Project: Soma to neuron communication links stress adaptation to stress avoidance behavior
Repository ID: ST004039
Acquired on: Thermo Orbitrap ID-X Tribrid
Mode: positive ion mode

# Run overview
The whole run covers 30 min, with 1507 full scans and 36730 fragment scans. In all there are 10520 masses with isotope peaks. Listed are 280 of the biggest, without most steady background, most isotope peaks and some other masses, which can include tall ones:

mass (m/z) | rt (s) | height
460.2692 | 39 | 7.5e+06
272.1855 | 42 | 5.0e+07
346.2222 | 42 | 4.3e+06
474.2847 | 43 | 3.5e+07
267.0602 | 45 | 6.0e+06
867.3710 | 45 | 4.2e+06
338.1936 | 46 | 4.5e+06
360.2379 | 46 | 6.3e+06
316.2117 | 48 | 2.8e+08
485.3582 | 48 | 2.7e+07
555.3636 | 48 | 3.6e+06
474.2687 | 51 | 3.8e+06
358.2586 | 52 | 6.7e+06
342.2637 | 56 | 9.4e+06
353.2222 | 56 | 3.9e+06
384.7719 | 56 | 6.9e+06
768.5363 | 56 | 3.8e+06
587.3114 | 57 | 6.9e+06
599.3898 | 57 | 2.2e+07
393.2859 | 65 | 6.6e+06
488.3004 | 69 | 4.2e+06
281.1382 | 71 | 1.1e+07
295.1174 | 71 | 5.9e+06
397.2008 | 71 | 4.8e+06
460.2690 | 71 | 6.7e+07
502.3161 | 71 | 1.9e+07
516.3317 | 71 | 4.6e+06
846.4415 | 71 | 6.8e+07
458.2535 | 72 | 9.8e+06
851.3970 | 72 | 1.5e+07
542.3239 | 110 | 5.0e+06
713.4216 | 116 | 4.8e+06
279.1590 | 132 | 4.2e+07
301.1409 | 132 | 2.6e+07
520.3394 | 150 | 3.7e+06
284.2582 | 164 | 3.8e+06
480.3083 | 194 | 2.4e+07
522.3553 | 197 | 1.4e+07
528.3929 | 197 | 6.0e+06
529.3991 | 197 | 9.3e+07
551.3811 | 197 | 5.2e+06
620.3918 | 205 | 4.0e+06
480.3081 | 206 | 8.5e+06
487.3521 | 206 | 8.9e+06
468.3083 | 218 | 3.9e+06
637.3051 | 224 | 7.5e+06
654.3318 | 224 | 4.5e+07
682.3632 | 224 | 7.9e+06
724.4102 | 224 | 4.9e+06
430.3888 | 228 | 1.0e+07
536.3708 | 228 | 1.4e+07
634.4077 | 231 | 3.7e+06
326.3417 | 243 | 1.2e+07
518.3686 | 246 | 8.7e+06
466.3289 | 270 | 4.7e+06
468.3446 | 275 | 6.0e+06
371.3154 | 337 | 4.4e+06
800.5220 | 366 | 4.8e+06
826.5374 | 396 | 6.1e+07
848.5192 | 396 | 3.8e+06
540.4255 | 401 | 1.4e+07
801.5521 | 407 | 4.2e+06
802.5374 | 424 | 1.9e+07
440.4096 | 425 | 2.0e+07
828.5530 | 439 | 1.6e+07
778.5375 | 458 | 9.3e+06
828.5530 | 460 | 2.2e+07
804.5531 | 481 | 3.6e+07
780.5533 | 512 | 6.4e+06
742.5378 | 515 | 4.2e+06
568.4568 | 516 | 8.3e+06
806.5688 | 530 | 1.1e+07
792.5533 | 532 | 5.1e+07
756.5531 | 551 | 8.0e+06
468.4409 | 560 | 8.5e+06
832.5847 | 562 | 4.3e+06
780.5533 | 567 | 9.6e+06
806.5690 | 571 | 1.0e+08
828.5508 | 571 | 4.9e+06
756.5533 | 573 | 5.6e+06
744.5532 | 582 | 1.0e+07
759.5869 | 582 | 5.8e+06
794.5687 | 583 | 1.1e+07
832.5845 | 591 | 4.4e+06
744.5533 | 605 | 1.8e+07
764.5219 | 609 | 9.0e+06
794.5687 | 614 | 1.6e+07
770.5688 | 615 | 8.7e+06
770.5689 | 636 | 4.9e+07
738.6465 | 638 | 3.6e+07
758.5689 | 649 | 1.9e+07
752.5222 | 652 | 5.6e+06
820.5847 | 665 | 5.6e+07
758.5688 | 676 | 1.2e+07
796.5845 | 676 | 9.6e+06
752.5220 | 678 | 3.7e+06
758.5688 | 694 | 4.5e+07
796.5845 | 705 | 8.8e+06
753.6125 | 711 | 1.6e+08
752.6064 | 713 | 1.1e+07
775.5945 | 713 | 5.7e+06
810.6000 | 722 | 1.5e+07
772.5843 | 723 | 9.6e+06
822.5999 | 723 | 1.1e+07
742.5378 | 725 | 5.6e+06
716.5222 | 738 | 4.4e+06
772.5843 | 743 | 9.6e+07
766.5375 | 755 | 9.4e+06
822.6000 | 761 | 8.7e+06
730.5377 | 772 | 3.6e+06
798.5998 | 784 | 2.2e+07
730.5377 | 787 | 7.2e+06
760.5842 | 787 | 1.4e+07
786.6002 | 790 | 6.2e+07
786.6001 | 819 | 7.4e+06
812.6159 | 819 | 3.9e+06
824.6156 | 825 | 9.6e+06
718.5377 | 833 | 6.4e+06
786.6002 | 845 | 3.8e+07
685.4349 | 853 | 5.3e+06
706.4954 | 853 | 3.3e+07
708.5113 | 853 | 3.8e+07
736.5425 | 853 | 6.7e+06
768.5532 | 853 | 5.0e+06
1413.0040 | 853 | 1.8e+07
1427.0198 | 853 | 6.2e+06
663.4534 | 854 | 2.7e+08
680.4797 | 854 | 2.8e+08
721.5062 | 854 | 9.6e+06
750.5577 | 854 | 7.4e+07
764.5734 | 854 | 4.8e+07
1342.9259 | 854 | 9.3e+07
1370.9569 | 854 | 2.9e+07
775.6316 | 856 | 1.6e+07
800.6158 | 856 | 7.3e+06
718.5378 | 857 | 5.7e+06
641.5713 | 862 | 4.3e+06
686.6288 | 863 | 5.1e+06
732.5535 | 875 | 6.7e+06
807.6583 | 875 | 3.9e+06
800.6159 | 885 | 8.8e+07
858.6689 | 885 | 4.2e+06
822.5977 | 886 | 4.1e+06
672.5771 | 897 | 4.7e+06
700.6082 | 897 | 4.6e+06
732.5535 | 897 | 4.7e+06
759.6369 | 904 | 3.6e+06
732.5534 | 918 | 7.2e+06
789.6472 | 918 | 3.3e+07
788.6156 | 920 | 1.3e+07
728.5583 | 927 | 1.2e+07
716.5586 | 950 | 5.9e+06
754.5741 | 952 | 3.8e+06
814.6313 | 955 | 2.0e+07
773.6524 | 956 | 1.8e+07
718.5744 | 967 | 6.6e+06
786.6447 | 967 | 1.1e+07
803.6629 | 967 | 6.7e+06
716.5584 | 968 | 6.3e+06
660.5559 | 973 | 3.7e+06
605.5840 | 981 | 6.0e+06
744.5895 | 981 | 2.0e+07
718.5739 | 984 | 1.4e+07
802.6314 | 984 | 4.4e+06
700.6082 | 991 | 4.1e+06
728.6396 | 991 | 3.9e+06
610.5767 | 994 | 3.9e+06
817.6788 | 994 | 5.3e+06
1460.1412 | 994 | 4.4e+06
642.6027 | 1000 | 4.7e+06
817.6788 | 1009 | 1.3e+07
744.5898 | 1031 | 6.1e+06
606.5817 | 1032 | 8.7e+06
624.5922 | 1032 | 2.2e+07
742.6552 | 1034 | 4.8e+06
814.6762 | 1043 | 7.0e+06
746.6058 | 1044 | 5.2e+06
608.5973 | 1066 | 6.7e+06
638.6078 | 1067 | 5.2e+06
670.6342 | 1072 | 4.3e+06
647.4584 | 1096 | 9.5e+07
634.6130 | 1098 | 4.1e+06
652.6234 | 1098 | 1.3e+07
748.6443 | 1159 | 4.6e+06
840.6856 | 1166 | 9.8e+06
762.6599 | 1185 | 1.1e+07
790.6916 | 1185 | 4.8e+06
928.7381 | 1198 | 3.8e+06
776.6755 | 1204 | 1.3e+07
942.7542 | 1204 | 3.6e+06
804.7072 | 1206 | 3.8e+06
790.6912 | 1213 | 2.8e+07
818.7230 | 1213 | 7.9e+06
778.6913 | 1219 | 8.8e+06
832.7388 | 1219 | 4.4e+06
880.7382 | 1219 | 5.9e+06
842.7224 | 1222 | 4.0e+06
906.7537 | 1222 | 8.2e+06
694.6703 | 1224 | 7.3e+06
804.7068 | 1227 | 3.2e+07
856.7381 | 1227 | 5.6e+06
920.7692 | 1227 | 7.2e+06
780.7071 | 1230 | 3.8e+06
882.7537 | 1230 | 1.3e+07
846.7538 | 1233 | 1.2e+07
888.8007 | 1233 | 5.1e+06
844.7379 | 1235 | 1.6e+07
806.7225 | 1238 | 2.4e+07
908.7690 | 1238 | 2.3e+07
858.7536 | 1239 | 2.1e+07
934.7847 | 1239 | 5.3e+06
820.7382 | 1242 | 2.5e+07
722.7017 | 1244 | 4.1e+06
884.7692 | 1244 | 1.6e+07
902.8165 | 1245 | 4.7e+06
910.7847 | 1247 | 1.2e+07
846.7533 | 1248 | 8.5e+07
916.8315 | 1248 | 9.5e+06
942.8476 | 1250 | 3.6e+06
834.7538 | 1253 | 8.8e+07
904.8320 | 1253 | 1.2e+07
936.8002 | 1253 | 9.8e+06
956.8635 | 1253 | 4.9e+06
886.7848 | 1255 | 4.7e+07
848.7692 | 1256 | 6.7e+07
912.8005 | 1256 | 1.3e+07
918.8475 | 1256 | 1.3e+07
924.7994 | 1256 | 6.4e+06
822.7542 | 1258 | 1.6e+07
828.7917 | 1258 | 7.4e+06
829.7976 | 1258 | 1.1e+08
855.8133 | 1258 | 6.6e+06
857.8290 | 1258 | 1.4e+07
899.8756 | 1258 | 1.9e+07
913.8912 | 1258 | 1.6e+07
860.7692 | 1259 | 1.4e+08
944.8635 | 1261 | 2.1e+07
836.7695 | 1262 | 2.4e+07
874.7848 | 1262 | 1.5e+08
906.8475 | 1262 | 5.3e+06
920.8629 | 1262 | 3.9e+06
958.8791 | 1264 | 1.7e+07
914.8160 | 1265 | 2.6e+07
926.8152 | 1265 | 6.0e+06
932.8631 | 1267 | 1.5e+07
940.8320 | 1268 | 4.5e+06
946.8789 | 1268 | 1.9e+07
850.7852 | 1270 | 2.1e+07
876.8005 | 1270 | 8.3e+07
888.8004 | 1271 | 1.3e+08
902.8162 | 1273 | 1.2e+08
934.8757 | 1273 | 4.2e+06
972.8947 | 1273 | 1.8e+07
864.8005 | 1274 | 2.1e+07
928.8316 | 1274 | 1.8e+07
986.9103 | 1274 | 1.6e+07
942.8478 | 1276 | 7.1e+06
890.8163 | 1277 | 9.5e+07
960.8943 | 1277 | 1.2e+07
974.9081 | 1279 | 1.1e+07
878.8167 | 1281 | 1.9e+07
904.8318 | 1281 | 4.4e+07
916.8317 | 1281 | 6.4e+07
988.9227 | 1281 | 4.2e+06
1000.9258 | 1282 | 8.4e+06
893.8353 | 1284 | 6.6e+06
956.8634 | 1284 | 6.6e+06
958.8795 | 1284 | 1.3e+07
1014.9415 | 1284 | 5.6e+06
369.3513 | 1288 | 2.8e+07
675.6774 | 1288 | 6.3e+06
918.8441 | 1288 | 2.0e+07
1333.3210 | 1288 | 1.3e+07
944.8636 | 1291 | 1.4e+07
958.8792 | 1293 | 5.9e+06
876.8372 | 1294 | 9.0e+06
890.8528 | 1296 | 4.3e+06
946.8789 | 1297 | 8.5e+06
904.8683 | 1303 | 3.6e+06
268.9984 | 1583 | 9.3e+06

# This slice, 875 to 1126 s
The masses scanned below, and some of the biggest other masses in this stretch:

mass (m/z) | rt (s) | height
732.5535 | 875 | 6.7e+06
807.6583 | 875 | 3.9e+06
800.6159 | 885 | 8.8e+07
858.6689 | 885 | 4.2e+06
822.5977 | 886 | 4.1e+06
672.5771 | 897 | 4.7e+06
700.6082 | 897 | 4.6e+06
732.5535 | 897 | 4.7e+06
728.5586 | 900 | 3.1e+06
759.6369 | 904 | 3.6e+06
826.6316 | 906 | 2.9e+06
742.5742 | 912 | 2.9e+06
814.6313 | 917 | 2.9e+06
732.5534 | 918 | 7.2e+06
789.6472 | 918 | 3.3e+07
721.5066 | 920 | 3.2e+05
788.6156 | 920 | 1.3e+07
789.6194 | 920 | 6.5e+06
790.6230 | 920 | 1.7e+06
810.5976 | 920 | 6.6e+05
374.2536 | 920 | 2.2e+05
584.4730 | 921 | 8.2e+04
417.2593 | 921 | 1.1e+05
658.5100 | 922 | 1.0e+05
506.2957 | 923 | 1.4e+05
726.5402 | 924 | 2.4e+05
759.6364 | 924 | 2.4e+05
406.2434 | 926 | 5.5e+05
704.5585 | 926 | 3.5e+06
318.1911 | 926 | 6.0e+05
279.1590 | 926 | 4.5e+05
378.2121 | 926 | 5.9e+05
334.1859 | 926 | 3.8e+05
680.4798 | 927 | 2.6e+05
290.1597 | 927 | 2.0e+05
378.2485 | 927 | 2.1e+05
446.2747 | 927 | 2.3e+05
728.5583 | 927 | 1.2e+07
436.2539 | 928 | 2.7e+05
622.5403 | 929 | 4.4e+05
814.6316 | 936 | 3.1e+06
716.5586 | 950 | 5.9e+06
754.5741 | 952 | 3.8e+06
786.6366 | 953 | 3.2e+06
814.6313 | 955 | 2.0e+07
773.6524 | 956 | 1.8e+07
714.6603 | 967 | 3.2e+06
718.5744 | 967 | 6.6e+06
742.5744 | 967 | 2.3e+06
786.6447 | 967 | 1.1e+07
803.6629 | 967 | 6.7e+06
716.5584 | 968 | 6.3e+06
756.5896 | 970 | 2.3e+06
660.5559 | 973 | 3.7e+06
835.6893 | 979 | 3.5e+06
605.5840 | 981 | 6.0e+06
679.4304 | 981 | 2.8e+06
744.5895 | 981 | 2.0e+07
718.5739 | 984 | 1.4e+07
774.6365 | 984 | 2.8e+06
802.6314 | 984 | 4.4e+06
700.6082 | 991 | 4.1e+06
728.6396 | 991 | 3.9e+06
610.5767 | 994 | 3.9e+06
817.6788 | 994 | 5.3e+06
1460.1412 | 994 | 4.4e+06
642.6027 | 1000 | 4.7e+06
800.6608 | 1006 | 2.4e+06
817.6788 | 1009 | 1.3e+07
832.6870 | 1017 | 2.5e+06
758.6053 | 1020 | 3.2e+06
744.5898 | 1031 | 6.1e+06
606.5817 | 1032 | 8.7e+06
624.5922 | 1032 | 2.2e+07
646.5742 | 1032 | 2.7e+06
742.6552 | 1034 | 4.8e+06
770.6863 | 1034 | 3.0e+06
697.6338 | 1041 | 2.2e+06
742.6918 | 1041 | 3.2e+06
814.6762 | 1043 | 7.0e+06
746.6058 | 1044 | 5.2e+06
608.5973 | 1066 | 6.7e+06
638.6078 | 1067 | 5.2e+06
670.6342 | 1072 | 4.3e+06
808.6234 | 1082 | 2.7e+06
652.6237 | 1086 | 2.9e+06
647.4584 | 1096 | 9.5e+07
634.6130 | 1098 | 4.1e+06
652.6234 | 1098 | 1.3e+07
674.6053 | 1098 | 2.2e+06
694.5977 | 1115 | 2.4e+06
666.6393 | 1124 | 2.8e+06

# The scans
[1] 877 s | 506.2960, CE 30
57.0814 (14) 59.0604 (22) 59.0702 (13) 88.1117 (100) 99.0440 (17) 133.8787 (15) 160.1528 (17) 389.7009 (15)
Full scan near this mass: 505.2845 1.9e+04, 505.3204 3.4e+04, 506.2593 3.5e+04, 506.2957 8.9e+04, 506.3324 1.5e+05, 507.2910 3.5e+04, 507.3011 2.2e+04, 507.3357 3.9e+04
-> Low-mass fragments fit 99.0440 C5H7O2+, 88.1117 C5H14N+, 59.0604 C2H7N2+. The spectrum may be mixed.

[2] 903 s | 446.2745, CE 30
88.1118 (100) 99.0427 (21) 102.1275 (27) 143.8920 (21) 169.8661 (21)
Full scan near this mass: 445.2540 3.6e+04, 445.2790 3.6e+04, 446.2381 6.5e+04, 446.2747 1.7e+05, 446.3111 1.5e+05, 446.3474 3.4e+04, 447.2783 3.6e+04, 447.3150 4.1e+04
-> Low-mass fragments fit 102.1275 C6H16N+, 88.1118 C5H14N+. The spectrum may be mixed.

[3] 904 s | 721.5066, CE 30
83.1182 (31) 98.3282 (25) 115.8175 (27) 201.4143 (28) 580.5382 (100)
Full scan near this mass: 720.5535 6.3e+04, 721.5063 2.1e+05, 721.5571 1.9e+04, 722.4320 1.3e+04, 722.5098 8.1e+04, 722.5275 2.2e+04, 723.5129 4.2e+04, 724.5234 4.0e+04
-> Ion formula probably C44H70N2O4P+. This ion alone may not settle the call. Much of the strong signal is not assigned to this ion.

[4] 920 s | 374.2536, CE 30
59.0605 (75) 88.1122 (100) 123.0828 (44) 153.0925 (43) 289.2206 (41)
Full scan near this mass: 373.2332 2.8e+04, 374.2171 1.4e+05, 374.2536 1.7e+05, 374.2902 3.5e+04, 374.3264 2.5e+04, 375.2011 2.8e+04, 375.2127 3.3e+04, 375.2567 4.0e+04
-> Ion formula probably C19H36NO6+. This scan alone may not settle the call. Much of the strong signal is not assigned to this ion. The spectrum may be mixed.

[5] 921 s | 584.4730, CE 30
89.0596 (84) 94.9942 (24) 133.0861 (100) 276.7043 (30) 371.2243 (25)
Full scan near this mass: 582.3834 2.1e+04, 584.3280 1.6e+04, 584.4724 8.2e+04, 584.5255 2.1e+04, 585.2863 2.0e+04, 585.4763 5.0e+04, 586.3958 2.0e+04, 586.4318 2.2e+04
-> C30H66NO9+; most likely C30H62O9 as [M+NH4]+. No structure assigned.
Fragment ions:
  133.0861 C6H13O3+
  89.0596 C4H9O2+
Structure candidates for C30H62O9 [M+NH4]+, most likely first:
  CCCCCCCCCCCCCCOCCOCCOCCOCCOCCOCCOCCOCCO, p=0.34
  CCCCCCCCOCCOCCOCCOCCOCCOCCOCCOCCOCCCCCC, p=0.05
  CCCCCCCOCCOCCOCCOCCOCCOCCOCCOCCOCCCCCCC, p=0.05
  none of these, p=0.56

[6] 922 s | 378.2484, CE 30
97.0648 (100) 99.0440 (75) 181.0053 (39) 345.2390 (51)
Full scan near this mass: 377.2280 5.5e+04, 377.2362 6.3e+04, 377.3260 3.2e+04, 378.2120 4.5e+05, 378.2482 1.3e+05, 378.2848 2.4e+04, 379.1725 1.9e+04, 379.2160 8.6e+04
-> Ion formula probably C18H36NO7+. The spectrum may be mixed.
Fragment ions:
  99.0440 C5H7O2+
  97.0648 C6H9O+

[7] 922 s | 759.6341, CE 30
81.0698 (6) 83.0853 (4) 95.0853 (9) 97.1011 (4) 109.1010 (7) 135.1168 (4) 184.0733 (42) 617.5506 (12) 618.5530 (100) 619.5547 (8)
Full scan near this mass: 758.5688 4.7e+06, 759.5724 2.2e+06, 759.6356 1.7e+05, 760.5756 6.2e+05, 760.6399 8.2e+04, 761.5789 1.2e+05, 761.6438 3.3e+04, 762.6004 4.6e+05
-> Ion formula probably C43H88N2O6P+. The spectrum may be mixed.

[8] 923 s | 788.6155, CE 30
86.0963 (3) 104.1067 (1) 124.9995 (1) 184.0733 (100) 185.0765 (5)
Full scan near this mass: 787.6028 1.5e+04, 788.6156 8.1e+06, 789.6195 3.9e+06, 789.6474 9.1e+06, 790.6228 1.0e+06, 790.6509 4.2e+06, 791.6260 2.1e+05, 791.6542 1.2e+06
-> Fragments are those of a phosphatidylcholine. Mass fits PC 36:1, C44H86NO8P, as [M+H]+.
Fragment ions:
  184.0733 C5H15NO4P+

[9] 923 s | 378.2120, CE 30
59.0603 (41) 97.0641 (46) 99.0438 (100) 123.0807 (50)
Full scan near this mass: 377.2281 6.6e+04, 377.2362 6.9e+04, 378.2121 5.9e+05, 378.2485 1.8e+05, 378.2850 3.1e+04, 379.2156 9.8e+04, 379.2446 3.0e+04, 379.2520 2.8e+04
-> Ion formula probably C17H32NO8+. This scan alone may not settle the call.
Fragment ions:
  123.0807 C8H11O+
  99.0438 C5H7O2+
  97.0641 C6H9O+

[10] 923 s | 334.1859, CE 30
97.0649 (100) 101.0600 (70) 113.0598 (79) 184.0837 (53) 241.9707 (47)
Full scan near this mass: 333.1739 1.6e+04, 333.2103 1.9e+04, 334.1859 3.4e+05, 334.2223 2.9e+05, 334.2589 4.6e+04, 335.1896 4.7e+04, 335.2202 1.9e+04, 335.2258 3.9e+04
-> Ion formula probably C15H28NO7+. The spectrum may be mixed.
Fragment ions:
  113.0598 C6H9O2+
  101.0600 C5H9O2+
  97.0649 C6H9O+

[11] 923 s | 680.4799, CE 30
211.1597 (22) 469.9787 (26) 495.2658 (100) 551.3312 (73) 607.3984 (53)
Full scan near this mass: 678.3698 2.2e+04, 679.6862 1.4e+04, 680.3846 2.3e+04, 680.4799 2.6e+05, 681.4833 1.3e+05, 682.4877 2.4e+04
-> [M+NH4]+ of C42H63O4P; best candidate, uncertain: Tris(2,4-di-tert-butylphenyl)phosphate, CC(C)(C)c1ccc(OP(=O)(Oc2ccc(C(C)(C)C)cc2C(C)(C)C)Oc2ccc(C(C)(C)C)cc2C(C)(C)C)c(C(C)(C)C)c1.

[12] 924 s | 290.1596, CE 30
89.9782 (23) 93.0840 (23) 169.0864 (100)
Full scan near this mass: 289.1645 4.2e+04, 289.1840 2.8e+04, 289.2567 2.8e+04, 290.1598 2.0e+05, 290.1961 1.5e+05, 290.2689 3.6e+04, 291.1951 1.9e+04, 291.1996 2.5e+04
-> Ion formula probably C13H24NO6+. The spectrum may be mixed.
Fragment ions:
  169.0864 C9H13O3+

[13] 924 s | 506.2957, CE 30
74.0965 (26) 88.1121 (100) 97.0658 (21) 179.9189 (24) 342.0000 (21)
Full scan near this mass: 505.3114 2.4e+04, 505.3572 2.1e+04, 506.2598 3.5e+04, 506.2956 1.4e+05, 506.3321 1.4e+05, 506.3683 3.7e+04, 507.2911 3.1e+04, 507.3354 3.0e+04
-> Low-mass fragments fit 88.1121 C5H14N+, 74.0965 C4H12N+. Candidate ion formulas, none certain: C24H44NO10+, score 0.40. The spectrum may be mixed.

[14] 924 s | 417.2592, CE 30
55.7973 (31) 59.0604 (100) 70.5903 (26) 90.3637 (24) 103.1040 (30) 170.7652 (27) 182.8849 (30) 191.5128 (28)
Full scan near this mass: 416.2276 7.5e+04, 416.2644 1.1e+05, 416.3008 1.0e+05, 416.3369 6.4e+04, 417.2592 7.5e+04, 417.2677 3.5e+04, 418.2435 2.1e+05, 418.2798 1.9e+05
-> Ion formula probably C20H37N2O7+. This ion alone may not settle the call. Much of the strong signal is not assigned to this ion. The spectrum may be mixed.

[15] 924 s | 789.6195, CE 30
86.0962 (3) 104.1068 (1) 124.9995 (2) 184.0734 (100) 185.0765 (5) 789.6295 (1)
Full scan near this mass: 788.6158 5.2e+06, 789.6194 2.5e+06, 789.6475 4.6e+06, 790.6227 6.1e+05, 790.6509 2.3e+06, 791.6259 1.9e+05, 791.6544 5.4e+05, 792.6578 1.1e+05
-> [M+H]+ of PC 36:1, C44H86NO8P. The selected precursor is its M+1 isotope peak. The spectrum may be mixed.

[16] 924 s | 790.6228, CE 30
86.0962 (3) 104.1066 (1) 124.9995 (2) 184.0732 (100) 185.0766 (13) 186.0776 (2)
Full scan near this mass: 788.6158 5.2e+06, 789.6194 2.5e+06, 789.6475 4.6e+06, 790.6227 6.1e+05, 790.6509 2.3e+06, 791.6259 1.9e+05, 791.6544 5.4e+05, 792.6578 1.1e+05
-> Likely the lipid PC 36:1 (C44H86NO8P, [M+H]+). The selected precursor is its M+2 isotope peak. The spectrum may be mixed.

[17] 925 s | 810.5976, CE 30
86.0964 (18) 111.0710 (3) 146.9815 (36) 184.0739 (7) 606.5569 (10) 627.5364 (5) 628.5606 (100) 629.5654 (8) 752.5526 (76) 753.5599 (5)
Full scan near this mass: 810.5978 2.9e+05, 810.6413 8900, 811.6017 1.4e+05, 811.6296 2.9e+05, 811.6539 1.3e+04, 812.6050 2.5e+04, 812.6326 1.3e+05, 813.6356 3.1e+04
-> Ion formula C44H86NNaO8P+; adduct and structure open. This scan alone may not settle the call.

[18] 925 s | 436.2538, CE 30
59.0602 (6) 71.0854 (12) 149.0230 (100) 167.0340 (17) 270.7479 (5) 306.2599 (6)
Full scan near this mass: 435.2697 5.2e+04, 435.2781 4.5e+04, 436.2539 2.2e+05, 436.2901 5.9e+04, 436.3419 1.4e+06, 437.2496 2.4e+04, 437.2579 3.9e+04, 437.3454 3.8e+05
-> Low-mass fragments fit 71.0854 C5H11+, 59.0602 C2H7N2+. The spectrum may be mixed.

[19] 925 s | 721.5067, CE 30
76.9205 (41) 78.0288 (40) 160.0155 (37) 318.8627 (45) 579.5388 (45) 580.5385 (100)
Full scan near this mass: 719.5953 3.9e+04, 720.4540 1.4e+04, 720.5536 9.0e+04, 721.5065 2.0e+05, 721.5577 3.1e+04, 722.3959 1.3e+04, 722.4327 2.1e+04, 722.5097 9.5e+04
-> Ion formula probably C44H70N2O4P+. This ion alone may not settle the call. Much of the strong signal is not assigned to this ion.

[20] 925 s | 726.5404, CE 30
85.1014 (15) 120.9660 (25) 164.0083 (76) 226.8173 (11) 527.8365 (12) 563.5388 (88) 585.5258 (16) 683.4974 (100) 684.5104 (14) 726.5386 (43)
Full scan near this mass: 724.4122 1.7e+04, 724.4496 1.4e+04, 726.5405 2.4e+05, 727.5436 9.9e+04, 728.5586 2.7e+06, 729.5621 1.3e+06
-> C39H78NNaO7P+; most likely C39H78NO7P as [M+Na]+. No structure assigned. Likely class: Glycerophospholipids.
Fragment ions:
  726.5386 C39H78NNaO7P+ precursor
  683.4974 C37H73NaO7P+ (C2H5N lost)
  563.5388 C37H71O3+
  164.0083 C2H8NNaO4P+
  85.1014 C6H13+

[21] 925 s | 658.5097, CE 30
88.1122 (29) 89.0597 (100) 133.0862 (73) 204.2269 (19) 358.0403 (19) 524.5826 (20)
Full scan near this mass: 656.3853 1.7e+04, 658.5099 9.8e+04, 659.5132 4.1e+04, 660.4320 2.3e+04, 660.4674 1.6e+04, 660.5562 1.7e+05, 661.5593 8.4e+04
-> Ion formula probably C33H72NO11+. Likely class: Organooxygen compounds.
Fragment ions:
  133.0862 C6H13O3+
  89.0597 C4H9O2+

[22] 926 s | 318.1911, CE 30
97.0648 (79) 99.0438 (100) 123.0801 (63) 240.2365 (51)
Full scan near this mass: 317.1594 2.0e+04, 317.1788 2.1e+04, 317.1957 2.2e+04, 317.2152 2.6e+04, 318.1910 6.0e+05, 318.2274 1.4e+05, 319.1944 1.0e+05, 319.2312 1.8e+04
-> Ion formula probably C15H28NO6+.
Fragment ions:
  123.0801 C8H11O+
  99.0438 C5H7O2+
  97.0648 C6H9O+

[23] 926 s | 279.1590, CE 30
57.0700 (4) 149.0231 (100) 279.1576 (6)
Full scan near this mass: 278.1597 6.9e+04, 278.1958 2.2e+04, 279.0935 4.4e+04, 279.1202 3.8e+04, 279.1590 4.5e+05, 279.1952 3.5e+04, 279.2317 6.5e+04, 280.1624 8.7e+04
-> Ion formula C16H23O4+; adduct and structure open. Likely class: Benzene and substituted derivatives. This scan alone may not settle the call.
Fragment ions:
  279.1576 C16H23O4+ precursor
  149.0231 C8H5O3+
  57.0700 C4H9+
Structure candidates for C16H22O4 [M+H]+, most likely first:
  Dibutyl phthalate, CCCCOC(=O)c1ccccc1C(=O)OCCCC, p=0.29
  Diisobutyl phthalate, CC(C)COC(=O)c1ccccc1C(=O)OCC(C)C, p=0.09
  Octyl hydrogen phthalate, CCCCCCCCOC(=O)c1ccccc1C(=O)O, p=0.06
  MEHP, CCCCC(CC)COC(=O)c1ccccc1C(=O)O, p=0.04
  none of these, p=0.52

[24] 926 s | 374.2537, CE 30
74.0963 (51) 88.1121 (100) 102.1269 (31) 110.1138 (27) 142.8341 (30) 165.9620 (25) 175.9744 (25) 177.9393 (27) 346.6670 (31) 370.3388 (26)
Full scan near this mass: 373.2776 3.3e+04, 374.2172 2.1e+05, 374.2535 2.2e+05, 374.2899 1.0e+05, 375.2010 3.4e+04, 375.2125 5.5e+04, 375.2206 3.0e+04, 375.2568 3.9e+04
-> Ion formula probably C19H36NO6+. This scan alone may not settle the call. Much of the strong signal is not assigned to this ion. The spectrum may be mixed.

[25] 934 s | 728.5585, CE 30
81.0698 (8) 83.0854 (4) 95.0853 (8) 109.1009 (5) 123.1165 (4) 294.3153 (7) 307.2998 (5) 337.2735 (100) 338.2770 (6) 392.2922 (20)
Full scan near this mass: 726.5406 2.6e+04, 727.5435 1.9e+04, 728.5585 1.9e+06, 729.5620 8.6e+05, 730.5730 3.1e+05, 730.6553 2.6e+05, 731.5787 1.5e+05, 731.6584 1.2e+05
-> Ion formula C41H79NO7P+; adduct and structure open. Likely class: Glycerophospholipids.
Fragment ions:
  392.2922 C20H43NO4P+
  337.2735 C21H37O3+
  307.2998 C21H39O+
  294.3153 C20H40N+
  109.1009 C8H13+
  95.0853 C7H11+
  81.0698 C6H9+

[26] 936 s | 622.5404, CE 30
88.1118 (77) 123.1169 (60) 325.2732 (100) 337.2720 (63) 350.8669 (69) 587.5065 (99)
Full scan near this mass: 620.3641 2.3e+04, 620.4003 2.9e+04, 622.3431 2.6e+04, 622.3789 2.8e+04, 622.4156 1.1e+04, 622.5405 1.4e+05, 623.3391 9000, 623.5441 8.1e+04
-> Ion formula C38H72NO5+; adduct and structure open.
Fragment ions:
  325.2732 C20H37O3+
  123.1169 C9H15+

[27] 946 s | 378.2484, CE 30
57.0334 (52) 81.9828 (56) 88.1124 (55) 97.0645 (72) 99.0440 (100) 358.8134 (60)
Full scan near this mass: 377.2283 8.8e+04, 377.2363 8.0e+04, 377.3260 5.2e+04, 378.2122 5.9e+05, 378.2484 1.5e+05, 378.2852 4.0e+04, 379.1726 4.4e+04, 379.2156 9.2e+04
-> Ion formula C18H36NO7+; adduct and structure open. This scan alone may not settle the call. The spectrum may be mixed.
Fragment ions:
  99.0440 C5H7O2+
  97.0645 C6H9O+
  88.1124 C5H14N+
  57.0334 C3H5O+

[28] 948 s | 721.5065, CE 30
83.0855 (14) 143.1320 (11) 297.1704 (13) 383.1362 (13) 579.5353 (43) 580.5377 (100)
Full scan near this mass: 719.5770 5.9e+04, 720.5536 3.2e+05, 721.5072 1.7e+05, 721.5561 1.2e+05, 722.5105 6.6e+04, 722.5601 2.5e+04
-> Ion formula probably C44H70N2O4P+. This ion alone may not settle the call.

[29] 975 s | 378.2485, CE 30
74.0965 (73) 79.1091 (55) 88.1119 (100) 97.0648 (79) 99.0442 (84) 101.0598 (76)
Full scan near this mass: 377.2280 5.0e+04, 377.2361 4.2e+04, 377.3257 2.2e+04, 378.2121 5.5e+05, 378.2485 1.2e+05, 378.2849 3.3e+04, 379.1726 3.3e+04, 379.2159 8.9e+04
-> Ion formula probably C18H36NO7+. The spectrum may be mixed.
Fragment ions:
  101.0598 C5H9O2+
  99.0442 C5H7O2+
  97.0648 C6H9O+
  88.1119 C5H14N+
  74.0965 C4H12N+
Structure candidates for C18H32O7 [M+NH4]+, most likely first:
  C#CCOCCOCCOCCOCCOCCC(=O)OC(C)(C)C, p=0.15
  none of these, p=0.85

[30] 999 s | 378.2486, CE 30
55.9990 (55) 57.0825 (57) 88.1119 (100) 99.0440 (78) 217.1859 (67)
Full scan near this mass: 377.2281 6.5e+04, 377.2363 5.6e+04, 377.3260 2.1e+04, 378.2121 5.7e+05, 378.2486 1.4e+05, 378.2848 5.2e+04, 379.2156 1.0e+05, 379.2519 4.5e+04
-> Ion formula probably C18H36NO7+. This scan alone may not settle the call. Much of the strong signal is not assigned to this ion. The spectrum may be mixed.

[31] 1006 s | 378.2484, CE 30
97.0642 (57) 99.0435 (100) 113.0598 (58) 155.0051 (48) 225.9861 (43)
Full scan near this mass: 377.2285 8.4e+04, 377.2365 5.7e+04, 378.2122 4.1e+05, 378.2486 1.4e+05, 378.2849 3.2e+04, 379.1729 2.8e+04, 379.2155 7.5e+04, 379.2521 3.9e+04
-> Ion formula C18H36NO7+; adduct and structure open.
Fragment ions:
  113.0598 C6H9O2+
  99.0435 C5H7O2+
  97.0642 C6H9O+

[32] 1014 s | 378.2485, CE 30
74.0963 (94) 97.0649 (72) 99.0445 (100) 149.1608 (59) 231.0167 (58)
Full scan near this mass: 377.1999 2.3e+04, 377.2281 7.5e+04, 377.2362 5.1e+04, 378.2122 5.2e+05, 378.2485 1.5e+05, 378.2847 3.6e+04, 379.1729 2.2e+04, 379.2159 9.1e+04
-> Ion formula C18H36NO7+; adduct and structure open.
Fragment ions:
  99.0445 C5H7O2+
  97.0649 C6H9O+
  74.0963 C4H12N+

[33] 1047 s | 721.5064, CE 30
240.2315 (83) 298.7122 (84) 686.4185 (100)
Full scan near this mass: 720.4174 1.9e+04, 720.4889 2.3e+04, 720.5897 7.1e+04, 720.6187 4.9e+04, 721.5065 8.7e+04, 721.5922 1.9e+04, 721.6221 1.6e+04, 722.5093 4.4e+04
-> Ion formula probably C44H70N2O4P+. This ion alone may not settle the call.

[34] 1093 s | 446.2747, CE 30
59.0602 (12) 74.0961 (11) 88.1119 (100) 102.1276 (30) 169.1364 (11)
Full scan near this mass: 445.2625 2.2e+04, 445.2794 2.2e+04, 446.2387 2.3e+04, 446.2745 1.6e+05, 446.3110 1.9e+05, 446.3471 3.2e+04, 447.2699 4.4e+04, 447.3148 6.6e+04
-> Low-mass fragments fit 102.1276 C6H16N+, 88.1119 C5H14N+, 74.0961 C4H12N+, 59.0602 C2H7N2+. The spectrum may be mixed.

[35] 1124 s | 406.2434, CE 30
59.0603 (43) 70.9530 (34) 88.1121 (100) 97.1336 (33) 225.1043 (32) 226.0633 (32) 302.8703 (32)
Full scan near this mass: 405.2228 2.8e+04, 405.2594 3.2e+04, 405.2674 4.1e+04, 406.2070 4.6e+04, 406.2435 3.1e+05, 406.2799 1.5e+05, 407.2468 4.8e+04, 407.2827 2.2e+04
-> Ion formula probably C19H36NO8+. This ion alone may not settle the call. Much of the strong signal is not assigned to this ion.

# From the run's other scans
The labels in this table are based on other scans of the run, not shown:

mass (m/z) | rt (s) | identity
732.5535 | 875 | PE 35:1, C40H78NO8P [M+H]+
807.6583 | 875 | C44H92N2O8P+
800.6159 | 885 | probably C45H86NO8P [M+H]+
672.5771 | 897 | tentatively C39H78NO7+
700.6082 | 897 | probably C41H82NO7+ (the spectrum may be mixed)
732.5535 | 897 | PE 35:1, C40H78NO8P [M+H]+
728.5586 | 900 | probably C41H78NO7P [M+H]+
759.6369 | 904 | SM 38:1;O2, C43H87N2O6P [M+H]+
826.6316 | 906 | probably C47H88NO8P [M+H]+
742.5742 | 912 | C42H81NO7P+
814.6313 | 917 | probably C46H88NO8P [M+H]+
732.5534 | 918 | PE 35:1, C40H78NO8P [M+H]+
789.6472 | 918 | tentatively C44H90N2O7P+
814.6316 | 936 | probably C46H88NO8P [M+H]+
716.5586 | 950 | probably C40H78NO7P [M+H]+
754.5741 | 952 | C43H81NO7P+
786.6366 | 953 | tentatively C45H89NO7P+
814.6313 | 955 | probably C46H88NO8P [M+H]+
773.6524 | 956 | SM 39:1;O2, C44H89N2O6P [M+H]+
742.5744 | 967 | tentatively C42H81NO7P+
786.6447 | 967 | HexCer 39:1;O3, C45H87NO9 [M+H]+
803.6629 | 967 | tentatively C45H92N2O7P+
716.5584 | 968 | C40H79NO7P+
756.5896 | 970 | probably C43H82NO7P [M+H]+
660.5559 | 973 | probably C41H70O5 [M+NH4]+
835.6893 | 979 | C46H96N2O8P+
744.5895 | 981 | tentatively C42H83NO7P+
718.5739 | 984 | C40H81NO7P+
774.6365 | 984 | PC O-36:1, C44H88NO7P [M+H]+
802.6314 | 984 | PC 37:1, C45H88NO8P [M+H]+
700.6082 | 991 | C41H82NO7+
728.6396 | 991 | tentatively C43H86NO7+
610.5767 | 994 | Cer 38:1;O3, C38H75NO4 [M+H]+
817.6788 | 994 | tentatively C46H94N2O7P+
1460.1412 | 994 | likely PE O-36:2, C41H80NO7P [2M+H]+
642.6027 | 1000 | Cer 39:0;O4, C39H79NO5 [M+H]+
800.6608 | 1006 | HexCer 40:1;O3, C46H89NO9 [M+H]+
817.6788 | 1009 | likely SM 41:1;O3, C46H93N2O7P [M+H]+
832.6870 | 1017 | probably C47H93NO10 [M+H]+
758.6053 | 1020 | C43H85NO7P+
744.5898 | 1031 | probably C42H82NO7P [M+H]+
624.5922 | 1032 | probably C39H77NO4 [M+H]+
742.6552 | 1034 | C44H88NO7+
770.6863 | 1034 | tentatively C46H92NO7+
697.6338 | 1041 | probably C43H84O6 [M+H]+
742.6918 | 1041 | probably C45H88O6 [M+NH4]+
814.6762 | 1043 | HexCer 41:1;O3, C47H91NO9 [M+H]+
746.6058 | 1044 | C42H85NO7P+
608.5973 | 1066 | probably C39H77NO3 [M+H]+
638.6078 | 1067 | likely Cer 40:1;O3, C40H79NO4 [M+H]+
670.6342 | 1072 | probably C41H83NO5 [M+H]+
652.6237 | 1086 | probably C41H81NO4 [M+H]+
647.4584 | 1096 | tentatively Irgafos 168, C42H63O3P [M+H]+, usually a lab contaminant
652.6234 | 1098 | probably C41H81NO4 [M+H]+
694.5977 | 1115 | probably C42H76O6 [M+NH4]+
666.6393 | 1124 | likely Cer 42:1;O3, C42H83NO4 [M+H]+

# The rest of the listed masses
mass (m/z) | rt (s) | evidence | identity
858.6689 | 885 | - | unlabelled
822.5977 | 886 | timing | probably [M+Na]+ of the molecule that gives 800.6159 (C45H86NO8P)
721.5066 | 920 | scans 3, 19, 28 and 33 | tentatively C44H70N2O4P+ (the spectrum may be mixed)
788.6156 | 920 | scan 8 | PC 36:1, C44H86NO8P [M+H]+
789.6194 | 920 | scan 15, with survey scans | probably an isotope peak of 788.6156
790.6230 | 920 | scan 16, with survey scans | probably an isotope peak of 788.6156
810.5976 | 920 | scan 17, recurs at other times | probably C44H86NNaO8P+ (perhaps background, or a peak's tail)
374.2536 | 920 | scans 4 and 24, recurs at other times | tentatively C19H36NO6+ (the spectrum may be mixed) (perhaps background, or a peak's tail)
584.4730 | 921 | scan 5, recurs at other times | probably C30H62O9 [M+NH4]+ (perhaps background, or a peak's tail)
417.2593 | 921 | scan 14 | tentatively C20H37N2O7+ (the spectrum may be mixed)
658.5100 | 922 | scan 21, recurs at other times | tentatively C33H72NO11+ (perhaps background, or a peak's tail)
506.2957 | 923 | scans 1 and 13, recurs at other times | unlabelled (perhaps background, or a peak's tail)
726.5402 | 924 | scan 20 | probably C39H78NO7P [M+Na]+
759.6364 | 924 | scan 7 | tentatively C43H88N2O6P+ (the spectrum may be mixed)
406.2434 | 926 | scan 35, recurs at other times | tentatively C19H36NO8+ (the spectrum may be mixed) (perhaps background, or a peak's tail)
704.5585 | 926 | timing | probably [M+H]+ of the molecule that gives 726.5402 (C39H78NO7P)
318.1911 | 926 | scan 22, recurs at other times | tentatively C15H28NO6+ (perhaps background, or a peak's tail)
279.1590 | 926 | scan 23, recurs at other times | probably C16H23O4+ (perhaps background, or a peak's tail)
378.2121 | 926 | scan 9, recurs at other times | tentatively C17H32NO8+ (perhaps background, or a peak's tail)
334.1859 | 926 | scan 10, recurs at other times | tentatively C15H28NO7+ (the spectrum may be mixed) (perhaps background, or a peak's tail)
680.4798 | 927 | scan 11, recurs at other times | tentatively Tris(2,4-di-tert-butylphenyl)phosphate, C42H63O4P [M+NH4]+, usually a lab contaminant (perhaps background, or a peak's tail)
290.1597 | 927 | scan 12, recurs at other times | tentatively C13H24NO6+ (the spectrum may be mixed) (perhaps background, or a peak's tail)
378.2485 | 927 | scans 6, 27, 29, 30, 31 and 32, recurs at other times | tentatively C18H36NO7+ (the spectrum may be mixed) (perhaps background, or a peak's tail)
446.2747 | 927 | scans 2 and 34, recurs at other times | unlabelled (perhaps background, or a peak's tail)
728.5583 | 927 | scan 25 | C41H79NO7P+
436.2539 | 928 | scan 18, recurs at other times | unlabelled (perhaps background, or a peak's tail)
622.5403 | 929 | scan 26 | C38H72NO5+
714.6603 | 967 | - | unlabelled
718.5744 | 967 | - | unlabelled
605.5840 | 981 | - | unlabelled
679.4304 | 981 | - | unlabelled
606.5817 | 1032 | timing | probably [M+H-H2O]+ of the molecule that gives 624.5922 (C39H77NO4)
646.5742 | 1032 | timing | probably [M+Na]+ of the molecule that gives 624.5922 (C39H77NO4)
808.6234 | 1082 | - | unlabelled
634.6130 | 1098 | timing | probably [M+H-H2O]+ of the molecule that gives 652.6234 (C41H81NO4)
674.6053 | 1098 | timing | probably [M+Na]+ of the molecule that gives 652.6234 (C41H81NO4)

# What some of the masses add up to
- At 885 s, 2 masses probably come from one molecule, C45H86NO8P: 800.6159 [M+H]+ and 822.5977 [M+Na]+.
- At 924 s, 2 masses probably come from one molecule, C39H78NO7P: 726.5402 [M+Na]+ and 704.5585 [M+H]+.
- At 1032 s, 3 masses probably come from one molecule, C39H77NO4: 624.5922 [M+H]+, 646.5742 [M+Na]+ and 606.5817 [M+H-H2O]+.
- At 1098 s, 3 masses probably come from one molecule, C41H81NO4: 652.6234 [M+H]+, 674.6053 [M+Na]+ and 634.6130 [M+H-H2O]+.